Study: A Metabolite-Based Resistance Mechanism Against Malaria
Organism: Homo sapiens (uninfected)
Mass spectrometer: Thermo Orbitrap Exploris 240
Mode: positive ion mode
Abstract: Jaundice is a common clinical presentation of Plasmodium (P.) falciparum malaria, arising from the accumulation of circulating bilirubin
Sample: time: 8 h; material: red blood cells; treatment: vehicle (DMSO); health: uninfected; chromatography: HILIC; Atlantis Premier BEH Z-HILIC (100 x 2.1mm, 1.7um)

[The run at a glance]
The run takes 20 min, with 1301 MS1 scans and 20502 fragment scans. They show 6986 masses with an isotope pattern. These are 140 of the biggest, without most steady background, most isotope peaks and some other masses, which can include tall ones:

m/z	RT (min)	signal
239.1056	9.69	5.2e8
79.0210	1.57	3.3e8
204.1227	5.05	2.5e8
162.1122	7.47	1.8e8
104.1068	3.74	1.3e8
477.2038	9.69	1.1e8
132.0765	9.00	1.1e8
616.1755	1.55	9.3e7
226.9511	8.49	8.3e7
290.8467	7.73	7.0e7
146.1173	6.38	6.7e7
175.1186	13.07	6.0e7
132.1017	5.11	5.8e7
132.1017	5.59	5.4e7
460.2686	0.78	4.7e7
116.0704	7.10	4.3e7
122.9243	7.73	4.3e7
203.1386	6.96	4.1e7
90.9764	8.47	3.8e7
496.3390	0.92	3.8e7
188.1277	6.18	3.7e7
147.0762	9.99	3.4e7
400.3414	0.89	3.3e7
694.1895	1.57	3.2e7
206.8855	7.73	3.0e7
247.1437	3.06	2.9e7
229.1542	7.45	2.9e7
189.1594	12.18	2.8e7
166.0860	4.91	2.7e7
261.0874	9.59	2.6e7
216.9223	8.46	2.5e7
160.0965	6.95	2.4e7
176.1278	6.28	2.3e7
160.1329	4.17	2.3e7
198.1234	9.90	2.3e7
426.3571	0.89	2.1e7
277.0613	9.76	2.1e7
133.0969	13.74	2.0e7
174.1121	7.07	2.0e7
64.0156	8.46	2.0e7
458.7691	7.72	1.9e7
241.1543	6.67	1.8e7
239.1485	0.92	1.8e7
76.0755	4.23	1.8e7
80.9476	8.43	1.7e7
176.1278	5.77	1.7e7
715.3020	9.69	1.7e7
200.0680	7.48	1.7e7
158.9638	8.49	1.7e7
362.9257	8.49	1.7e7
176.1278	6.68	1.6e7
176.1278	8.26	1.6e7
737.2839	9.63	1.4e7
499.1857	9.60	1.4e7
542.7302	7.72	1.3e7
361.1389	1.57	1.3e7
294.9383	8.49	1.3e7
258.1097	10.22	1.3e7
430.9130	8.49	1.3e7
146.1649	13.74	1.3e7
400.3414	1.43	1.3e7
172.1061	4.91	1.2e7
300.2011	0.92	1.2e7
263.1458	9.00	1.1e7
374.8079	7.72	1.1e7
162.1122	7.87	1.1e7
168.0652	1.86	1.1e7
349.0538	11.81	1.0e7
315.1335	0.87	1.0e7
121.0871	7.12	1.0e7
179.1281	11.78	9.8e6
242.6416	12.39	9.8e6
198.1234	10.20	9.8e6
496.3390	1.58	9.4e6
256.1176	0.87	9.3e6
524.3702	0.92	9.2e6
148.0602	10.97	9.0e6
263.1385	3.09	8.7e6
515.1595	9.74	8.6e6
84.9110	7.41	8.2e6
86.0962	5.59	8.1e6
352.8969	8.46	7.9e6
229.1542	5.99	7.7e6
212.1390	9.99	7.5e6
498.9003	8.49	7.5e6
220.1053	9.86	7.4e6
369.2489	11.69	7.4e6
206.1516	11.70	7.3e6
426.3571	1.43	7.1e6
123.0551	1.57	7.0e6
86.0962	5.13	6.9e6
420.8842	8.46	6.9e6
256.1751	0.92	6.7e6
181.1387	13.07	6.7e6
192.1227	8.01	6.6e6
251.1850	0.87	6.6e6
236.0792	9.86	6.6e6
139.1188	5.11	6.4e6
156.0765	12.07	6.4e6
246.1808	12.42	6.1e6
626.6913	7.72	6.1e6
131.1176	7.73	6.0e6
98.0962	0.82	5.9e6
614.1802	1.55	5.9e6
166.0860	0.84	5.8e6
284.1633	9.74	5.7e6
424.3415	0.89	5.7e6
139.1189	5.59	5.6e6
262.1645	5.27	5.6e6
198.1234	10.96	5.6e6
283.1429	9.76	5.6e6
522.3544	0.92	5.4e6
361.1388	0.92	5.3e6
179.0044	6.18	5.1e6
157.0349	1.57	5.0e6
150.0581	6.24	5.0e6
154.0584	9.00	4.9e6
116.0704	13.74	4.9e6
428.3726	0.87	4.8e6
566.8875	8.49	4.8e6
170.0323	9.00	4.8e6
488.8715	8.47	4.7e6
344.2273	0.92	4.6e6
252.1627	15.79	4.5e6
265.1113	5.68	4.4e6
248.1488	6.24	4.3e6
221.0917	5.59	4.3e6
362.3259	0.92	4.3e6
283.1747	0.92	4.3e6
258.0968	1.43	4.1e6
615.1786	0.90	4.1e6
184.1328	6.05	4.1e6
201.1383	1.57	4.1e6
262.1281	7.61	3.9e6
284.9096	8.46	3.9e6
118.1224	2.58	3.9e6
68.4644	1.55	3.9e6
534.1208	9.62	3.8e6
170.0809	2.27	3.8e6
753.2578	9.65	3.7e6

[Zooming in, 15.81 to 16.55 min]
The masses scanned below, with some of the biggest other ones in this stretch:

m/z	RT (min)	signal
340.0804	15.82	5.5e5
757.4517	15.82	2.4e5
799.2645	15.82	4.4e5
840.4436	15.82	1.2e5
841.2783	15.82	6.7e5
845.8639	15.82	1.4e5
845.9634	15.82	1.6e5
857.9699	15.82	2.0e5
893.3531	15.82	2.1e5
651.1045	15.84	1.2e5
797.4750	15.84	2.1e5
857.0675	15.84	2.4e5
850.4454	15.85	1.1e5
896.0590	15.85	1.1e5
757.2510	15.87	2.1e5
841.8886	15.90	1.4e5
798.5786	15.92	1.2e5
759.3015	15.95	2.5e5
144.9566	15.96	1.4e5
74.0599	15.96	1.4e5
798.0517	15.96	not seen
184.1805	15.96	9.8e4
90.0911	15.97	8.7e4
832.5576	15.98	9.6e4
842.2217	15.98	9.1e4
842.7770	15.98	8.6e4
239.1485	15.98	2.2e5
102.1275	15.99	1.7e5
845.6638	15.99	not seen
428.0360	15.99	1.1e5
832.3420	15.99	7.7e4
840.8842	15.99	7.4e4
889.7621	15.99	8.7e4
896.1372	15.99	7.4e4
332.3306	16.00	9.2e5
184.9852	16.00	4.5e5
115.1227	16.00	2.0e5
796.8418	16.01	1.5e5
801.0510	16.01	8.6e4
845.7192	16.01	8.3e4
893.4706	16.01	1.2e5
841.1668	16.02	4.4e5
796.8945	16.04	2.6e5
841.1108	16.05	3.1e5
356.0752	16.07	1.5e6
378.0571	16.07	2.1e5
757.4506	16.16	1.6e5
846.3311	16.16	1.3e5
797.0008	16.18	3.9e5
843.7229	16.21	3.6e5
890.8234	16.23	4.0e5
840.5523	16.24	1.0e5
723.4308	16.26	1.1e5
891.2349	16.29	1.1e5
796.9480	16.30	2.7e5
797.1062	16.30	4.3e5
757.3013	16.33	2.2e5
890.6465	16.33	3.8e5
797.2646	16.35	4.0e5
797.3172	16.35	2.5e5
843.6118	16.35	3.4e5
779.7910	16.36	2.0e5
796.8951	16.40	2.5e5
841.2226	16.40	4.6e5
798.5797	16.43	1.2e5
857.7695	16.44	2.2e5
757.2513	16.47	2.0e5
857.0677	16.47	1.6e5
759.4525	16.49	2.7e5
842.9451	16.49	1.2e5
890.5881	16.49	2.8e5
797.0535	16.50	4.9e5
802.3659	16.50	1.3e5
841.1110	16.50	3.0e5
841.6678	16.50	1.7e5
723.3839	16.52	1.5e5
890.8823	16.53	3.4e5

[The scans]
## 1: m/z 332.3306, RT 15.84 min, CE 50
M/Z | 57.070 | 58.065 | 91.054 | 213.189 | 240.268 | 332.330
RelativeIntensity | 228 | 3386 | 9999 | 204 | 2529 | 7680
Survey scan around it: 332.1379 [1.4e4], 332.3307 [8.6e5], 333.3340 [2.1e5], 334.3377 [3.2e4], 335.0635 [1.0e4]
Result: The ion is C23H42N+. Estimated probability 1.00. Likely class: Benzene and substituted derivatives.
Assigned peaks:
- m/z 58.065 C3H8N+
- m/z 91.054 C7H7+
- m/z 240.268 C16H34N+ loss of C7H8
- m/z 332.330 C23H42N+ precursor

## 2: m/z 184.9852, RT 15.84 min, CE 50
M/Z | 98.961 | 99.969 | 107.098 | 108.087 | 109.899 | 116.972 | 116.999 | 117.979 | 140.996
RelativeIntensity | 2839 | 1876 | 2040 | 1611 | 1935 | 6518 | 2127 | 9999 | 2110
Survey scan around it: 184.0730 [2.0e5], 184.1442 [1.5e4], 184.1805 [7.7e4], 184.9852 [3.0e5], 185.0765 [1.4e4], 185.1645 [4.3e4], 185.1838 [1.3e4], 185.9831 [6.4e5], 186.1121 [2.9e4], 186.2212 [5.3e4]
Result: Likely inorganic or metal-containing ion. Estimated probability 0.80.

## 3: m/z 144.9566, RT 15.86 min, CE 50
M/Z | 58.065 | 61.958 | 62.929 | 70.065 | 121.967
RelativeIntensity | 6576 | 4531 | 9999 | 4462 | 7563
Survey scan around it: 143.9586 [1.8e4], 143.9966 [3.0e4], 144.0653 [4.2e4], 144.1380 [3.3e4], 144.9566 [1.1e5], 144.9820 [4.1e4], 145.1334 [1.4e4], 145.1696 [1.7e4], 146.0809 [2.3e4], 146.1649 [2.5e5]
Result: Likely inorganic or metal-containing ion. Estimated probability 0.65.

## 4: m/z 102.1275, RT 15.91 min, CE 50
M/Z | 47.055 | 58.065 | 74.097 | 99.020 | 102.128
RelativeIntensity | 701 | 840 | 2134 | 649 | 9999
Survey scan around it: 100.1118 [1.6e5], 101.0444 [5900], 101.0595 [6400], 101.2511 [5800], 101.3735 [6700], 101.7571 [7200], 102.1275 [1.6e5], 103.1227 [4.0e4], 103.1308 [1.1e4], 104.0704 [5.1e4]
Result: C6H16N+; most likely C6H15N as [M+H]+. No structure assigned. Estimated probability 0.83. Likely class: Organonitrogen compounds.
Structure candidates for C6H15N [M+H]+, most likely first:
- Triethylamine, CCN(CC)CC (0.41)
- hexylamine, CCCCCCN (0.18)
- methanidyl(pentan-2-yl)azanium, [CH2-][NH2+]C(C)CCC (0.03)
- other (0.38)
Assigned peaks:
- m/z 58.065 C3H8N+ loss of C3H8
- m/z 74.097 C4H12N+ loss of C2H4
- m/z 102.128 C6H16N+ precursor

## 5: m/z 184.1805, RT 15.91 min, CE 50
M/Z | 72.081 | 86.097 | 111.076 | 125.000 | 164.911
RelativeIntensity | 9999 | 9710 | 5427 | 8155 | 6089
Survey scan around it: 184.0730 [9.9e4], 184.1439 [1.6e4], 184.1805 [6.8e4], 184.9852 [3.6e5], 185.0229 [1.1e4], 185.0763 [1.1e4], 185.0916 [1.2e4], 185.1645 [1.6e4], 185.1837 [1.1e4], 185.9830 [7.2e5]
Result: C10H22N3+; most likely C10H21N3 as [M+H]+. No structure assigned. Estimated probability 0.79. The spectrum may be mixed.
Assigned peaks:
- m/z 72.081 C4H10N+ loss of C6H12N2
- m/z 86.097 C5H12N+ loss of C5H10N2

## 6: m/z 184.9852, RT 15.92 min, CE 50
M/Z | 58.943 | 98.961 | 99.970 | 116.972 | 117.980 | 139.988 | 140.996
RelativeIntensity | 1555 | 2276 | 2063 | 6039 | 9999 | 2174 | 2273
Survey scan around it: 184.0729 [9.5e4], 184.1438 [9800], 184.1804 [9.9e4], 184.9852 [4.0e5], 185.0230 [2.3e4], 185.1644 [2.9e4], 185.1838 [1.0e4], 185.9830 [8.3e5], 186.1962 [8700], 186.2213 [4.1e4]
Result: Likely inorganic or metal-containing ion. Estimated probability 0.80.

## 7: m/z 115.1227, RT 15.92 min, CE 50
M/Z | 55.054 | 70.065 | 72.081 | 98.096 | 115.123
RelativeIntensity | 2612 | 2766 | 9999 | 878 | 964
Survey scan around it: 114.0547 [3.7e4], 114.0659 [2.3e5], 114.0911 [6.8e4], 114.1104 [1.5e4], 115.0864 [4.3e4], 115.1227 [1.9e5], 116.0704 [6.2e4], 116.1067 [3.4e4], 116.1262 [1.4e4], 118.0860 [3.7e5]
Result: C6H15N2+; most likely C6H14N2 as [M+H]+. No structure assigned. Estimated probability 0.74.
Structure candidates for C6H14N2 [M+H]+, most likely first:
- 2,4,5-trimethylimidazolidine, CC1NC(C)C(C)N1 (0.05)
- 2-methyl-1,3-diazepane, CC1NCCCCN1 (0.04)
- N'-ethenylbutane-1,4-diamine, C=CNCCCCN (0.04)
- 2-(aziridin-1-yl)-2-methylpropan-1-amine, CC(C)(CN)N1CC1 (0.03)
- other (0.84)
Assigned peaks:
- m/z 55.054 C4H7+ loss of C2H8N2
- m/z 70.065 C4H8N+ loss of C2H7N
- m/z 72.081 C4H10N+ loss of C2H5N
- m/z 98.096 C6H12N+ loss of NH3
- m/z 115.123 C6H15N2+ precursor

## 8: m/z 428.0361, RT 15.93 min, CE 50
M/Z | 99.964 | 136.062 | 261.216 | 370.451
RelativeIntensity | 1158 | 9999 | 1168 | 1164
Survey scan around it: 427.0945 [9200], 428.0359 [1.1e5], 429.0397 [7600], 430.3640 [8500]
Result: Likely Adenosine 3',5'-diphosphate, Nc1ncnc2c1ncn2C1OC(COP(=O)(O)O)C(OP(=O)(O)O)C1O or a close isomer (C10H15N5O10P2, [M+H]+). Estimated probability 0.77. Likely class: Purine nucleotides.
Assigned peaks:
- m/z 136.062 C5H6N5+

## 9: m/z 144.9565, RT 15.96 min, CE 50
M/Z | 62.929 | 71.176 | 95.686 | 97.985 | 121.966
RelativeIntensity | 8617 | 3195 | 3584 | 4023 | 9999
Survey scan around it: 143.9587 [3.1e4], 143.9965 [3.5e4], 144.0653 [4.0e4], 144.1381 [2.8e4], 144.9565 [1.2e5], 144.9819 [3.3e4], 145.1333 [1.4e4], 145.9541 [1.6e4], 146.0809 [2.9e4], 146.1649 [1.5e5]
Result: Likely inorganic or metal-containing ion. This scan alone may not settle the call. Estimated probability 0.78.

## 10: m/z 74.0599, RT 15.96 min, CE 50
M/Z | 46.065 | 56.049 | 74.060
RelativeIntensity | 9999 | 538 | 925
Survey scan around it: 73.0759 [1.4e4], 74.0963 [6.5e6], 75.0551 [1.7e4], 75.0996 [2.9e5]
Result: Tentatively Dimethylformamide, CN(C)C=O (C3H7NO, [M+H]+). Estimated probability 0.53. The spectrum may be mixed.
Structure candidates for C3H7NO [M+H]+, most likely first:
- Dimethylformamide, CN(C)C=O (0.53)
- N-Methylacetamide, CNC(C)=O (0.13)
- Aminoacetone, CC(=O)CN (0.04)
- Propanamide, CCC(N)=O (0.03)
- other (0.27)
Assigned peaks:
- m/z 46.065 C2H8N+ loss of CO
- m/z 56.049 C3H6N+ loss of H2O
- m/z 74.060 C3H8NO+ precursor

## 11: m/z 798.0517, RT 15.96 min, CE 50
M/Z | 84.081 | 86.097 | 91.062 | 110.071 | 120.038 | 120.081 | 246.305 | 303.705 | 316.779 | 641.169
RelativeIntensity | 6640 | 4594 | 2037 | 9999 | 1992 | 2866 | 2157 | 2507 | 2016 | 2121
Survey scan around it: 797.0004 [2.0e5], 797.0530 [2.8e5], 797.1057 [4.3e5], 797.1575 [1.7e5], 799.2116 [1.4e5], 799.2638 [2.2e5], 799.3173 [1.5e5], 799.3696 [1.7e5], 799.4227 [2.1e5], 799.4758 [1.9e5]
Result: No confident match or formula.

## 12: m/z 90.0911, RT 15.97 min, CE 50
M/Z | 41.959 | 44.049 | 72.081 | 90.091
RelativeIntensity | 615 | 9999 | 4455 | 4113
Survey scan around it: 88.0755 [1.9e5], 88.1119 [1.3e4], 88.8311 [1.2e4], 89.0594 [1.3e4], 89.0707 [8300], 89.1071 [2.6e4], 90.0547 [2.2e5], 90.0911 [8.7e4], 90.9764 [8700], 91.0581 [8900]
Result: C4H12NO+; most likely C4H11NO as [M+H]+. No structure assigned. Estimated probability 0.85. Likely class: Organonitrogen compounds. The spectrum may be mixed.
Structure candidates for C4H11NO [M+H]+, most likely first:
- Dimethylethanolamine, CN(C)CCO (0.42)
- 2-(ethylamino)ethanol, CCNCCO (0.06)
- other (0.52)
Assigned peaks:
- m/z 44.049 C2H6N+ loss of C2H6O
- m/z 72.081 C4H10N+ loss of H2O
- m/z 90.091 C4H12NO+ precursor

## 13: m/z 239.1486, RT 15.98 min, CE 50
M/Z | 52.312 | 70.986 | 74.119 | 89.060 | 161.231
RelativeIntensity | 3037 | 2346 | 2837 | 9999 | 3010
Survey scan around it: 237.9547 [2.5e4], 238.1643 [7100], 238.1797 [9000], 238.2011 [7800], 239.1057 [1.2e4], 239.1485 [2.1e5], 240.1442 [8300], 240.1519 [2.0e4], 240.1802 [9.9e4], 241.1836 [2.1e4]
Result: The ion is C10H23O6+. This scan alone may not settle the call. Some main peaks are unassigned, so the spectrum may be mixed.

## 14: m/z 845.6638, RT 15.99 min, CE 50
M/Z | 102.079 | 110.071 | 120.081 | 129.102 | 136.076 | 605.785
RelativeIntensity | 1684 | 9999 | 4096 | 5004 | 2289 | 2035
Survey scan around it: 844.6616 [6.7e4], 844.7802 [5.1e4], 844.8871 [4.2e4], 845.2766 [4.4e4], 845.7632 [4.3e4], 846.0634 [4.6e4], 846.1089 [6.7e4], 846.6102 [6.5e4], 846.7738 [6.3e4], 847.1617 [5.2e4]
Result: Unassigned.

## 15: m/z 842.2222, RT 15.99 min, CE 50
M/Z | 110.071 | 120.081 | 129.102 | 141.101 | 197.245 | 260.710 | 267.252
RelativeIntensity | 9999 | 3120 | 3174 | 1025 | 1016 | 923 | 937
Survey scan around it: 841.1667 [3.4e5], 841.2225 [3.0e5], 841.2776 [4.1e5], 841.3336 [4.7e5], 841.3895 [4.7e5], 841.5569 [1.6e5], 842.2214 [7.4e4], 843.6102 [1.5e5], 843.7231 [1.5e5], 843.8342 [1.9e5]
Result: No confident match or formula. The spectrum may be mixed.

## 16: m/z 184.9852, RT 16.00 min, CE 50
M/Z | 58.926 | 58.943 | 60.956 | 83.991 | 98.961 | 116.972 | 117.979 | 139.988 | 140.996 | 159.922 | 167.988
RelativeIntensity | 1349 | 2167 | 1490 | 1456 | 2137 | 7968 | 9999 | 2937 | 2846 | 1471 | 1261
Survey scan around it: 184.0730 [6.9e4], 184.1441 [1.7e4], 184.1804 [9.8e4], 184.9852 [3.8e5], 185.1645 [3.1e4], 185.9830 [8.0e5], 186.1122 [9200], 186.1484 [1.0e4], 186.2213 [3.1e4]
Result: Likely inorganic or metal-containing ion. Estimated probability 0.80.

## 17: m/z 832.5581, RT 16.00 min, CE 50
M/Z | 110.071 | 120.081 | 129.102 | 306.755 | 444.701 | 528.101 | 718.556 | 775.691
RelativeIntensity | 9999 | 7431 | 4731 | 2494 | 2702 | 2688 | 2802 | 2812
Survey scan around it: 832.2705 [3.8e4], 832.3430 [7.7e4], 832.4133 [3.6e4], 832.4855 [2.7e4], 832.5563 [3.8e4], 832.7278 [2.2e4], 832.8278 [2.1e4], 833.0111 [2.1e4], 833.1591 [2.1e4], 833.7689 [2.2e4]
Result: Not annotated. The spectrum may be mixed.

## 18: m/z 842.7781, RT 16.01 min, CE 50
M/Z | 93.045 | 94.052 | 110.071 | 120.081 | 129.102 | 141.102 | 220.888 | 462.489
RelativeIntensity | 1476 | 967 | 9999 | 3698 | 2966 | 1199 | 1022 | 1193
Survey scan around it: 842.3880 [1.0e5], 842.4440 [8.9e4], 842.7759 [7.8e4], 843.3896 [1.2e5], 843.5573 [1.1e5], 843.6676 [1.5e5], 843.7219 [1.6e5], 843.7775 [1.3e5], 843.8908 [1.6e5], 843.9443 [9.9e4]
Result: Unassigned. The spectrum may be mixed.

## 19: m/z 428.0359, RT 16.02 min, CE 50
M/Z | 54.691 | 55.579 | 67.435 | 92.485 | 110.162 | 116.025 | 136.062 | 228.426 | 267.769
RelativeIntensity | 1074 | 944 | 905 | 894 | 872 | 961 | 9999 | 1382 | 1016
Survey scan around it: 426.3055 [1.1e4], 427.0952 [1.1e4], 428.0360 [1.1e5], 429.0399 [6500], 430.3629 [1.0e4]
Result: Likely Adenosine 3',5'-diphosphate, Nc1ncnc2c1ncn2C1OC(COP(=O)(O)O)C(OP(=O)(O)O)C1O or a close isomer (C10H15N5O10P2, [M+H]+). Estimated probability 0.81. Likely class: Purine nucleotides.
Assigned peaks:
- m/z 136.062 C5H6N5+

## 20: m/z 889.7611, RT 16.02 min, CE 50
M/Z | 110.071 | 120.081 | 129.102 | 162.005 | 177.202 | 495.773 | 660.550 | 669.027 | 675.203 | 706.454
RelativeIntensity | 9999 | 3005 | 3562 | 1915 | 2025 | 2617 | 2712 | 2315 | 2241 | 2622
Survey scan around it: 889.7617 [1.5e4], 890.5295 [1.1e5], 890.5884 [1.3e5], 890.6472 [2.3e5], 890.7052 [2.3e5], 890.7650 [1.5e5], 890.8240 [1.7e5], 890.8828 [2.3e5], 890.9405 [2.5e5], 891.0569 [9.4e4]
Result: Unassigned. The spectrum may be mixed.

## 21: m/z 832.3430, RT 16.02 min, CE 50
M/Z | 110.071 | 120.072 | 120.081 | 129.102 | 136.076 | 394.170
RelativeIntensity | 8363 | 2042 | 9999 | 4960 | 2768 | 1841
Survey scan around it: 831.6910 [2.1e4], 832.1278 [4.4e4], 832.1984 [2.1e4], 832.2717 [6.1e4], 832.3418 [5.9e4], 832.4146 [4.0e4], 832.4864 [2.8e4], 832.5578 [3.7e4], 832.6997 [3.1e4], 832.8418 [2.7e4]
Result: Unassigned. The spectrum may be mixed.

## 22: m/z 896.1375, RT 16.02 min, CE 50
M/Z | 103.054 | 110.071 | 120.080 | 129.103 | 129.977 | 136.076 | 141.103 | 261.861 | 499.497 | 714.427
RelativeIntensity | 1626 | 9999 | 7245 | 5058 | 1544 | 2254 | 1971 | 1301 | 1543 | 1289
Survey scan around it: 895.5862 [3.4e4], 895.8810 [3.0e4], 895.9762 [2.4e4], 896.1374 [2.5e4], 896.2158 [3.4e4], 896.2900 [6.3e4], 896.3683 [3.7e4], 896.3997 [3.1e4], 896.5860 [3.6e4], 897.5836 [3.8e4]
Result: No annotation. The spectrum may be mixed.

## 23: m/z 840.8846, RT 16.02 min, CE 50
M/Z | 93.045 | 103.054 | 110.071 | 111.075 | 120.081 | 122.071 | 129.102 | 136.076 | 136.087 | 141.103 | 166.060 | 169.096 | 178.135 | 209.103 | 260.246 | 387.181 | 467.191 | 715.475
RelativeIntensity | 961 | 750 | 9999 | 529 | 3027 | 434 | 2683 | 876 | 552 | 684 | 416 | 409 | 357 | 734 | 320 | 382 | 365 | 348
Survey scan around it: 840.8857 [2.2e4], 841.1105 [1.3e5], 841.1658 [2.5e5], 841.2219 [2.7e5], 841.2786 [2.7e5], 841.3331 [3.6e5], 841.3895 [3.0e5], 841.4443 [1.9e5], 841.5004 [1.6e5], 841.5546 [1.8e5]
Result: Unknown. The spectrum may be mixed.

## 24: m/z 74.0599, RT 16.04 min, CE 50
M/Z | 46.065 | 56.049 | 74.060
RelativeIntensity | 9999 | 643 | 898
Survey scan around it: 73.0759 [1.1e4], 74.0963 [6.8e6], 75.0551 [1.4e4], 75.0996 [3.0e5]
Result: Tentatively Dimethylformamide, CN(C)C=O (C3H7NO, [M+H]+). Estimated probability 0.53. The spectrum may be mixed.
Structure candidates for C3H7NO [M+H]+, most likely first:
- Dimethylformamide, CN(C)C=O (0.53)
- N-Methylacetamide, CNC(C)=O (0.13)
- Aminoacetone, CC(=O)CN (0.04)
- Propanamide, CCC(N)=O (0.03)
- other (0.27)
Assigned peaks:
- m/z 46.065 C2H8N+ loss of CO
- m/z 56.049 C3H6N+ loss of H2O
- m/z 74.060 C3H8NO+ precursor

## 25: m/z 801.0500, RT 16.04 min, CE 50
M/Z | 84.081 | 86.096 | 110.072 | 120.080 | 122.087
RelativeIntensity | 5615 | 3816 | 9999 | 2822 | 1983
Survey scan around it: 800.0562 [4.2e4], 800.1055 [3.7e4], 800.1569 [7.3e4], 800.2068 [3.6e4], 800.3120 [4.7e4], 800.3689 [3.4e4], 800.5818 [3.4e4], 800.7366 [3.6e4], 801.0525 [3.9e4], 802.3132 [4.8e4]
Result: Unassigned. The spectrum may be mixed.

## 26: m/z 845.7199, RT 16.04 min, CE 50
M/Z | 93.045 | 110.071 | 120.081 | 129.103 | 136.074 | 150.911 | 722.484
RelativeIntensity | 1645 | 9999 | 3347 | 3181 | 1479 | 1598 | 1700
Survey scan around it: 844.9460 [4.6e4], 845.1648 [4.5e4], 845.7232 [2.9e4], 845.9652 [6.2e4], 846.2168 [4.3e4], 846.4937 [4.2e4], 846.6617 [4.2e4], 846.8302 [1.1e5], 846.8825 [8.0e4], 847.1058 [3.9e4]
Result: Not annotated. The spectrum may be mixed.

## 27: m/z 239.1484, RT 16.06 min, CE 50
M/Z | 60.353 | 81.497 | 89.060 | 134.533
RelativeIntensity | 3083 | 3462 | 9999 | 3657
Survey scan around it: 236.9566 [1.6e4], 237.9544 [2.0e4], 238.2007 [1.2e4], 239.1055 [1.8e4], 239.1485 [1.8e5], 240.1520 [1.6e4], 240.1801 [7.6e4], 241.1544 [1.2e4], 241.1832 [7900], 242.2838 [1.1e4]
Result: The ion is C10H23O6+. This scan alone may not settle the call. Some main peaks are unassigned, so the spectrum may be mixed.

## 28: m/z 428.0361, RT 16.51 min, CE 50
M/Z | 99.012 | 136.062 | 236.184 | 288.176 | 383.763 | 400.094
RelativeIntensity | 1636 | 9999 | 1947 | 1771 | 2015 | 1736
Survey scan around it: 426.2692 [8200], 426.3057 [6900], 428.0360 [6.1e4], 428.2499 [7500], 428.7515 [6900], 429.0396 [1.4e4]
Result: C10H16N5O10P2+; most likely C10H15N5O10P2 as [M+H]+. No structure assigned. Estimated probability 0.74. Likely class: Purine nucleotides.
Structure candidates for C10H15N5O10P2 [M+H]+, most likely first:
- Adenosine 5'-diphosphate, Nc1ncnc2c1ncn2C1OC(COP(=O)(O)OP(=O)(O)O)C(O)C1O (0.21)
- adenosine-2'-5'-diphosphate, Nc1ncnc2c1ncn2C1OC(COP(=O)(O)O)C(O)C1OP(=O)(O)O (0.06)
- Adenosine 3',5'-diphosphate, Nc1ncnc2c1ncn2C1OC(COP(=O)(O)O)C(OP(=O)(O)O)C1O (0.05)
- other (0.68)
Assigned peaks:
- m/z 136.062 C5H6N5+

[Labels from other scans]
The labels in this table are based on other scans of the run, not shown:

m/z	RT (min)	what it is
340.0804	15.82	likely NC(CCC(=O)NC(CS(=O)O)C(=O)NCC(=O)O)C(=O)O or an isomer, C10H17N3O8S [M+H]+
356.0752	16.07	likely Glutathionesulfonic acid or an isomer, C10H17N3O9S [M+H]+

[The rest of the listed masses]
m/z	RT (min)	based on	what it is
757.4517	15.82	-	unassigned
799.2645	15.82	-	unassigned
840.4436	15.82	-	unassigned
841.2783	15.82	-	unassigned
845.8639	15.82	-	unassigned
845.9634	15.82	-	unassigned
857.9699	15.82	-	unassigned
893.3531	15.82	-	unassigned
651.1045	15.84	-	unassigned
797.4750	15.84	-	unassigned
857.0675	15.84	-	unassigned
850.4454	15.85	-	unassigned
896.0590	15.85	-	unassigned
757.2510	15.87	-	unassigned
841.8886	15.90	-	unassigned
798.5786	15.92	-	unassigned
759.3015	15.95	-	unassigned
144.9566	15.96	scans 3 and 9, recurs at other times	probably an inorganic or metal-containing ion (perhaps background, or a peak's tail)
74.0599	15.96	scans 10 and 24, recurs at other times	tentatively Dimethylformamide, C3H7NO [M+H]+ (the spectrum may be mixed), usually a lab contaminant (perhaps background, or a peak's tail)
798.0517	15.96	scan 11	unassigned
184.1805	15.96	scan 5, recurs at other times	probably C10H21N3 [M+H]+ (the spectrum may be mixed) (perhaps background, or a peak's tail)
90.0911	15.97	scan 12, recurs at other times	probably C4H11NO [M+H]+ (the spectrum may be mixed) (perhaps background, or a peak's tail)
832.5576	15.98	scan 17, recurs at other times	unassigned (perhaps background, or a peak's tail)
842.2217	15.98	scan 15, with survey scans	probably an isotope peak of 841.8886
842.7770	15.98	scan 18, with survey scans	probably an isotope peak of 842.4441
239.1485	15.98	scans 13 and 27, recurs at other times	probably C10H23O6+ (the spectrum may be mixed) (perhaps background, or a peak's tail)
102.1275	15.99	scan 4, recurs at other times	probably C6H15N [M+H]+ (perhaps background, or a peak's tail)
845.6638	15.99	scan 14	unassigned
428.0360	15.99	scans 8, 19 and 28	likely Adenosine 3',5'-diphosphate or an isomer, C10H15N5O10P2 [M+H]+
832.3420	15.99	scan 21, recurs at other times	unassigned (perhaps background, or a peak's tail)
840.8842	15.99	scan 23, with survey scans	probably an isotope peak of 840.3880
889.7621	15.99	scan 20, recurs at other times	unassigned (perhaps background, or a peak's tail)
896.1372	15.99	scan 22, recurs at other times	unassigned (perhaps background, or a peak's tail)
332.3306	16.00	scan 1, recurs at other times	C23H42N+ (perhaps background, or a peak's tail)
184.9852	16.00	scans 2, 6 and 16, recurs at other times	probably an inorganic or metal-containing ion (perhaps background, or a peak's tail)
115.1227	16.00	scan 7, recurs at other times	probably C6H14N2 [M+H]+ (perhaps background, or a peak's tail)
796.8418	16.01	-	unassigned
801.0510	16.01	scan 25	unassigned
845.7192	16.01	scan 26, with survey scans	probably an isotope peak of 843.7229
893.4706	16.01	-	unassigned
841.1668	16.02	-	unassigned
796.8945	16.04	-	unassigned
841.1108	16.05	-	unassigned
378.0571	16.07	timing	probably [M+Na]+ of the molecule that gives 356.0752 (likely Glutathionesulfonic acid or an isomer)
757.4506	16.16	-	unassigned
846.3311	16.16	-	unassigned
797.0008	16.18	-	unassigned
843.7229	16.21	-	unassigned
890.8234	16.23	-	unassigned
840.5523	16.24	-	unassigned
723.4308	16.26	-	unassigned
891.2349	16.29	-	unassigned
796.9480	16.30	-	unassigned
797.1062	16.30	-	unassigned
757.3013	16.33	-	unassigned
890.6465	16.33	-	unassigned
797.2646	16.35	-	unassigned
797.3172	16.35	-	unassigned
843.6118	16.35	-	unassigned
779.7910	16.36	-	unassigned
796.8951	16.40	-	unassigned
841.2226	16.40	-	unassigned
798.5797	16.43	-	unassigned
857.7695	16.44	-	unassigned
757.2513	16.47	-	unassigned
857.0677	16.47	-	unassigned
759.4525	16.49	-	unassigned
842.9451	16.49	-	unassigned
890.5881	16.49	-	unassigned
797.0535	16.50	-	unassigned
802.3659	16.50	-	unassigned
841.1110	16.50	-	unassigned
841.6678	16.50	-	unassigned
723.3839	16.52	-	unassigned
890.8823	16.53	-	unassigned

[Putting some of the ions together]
- At 16.07 min, 2 masses probably come from one molecule, likely Glutathionesulfonic acid or an isomer (C10H17N3O9S): 356.0752 [M+H]+ and 378.0571 [M+Na]+.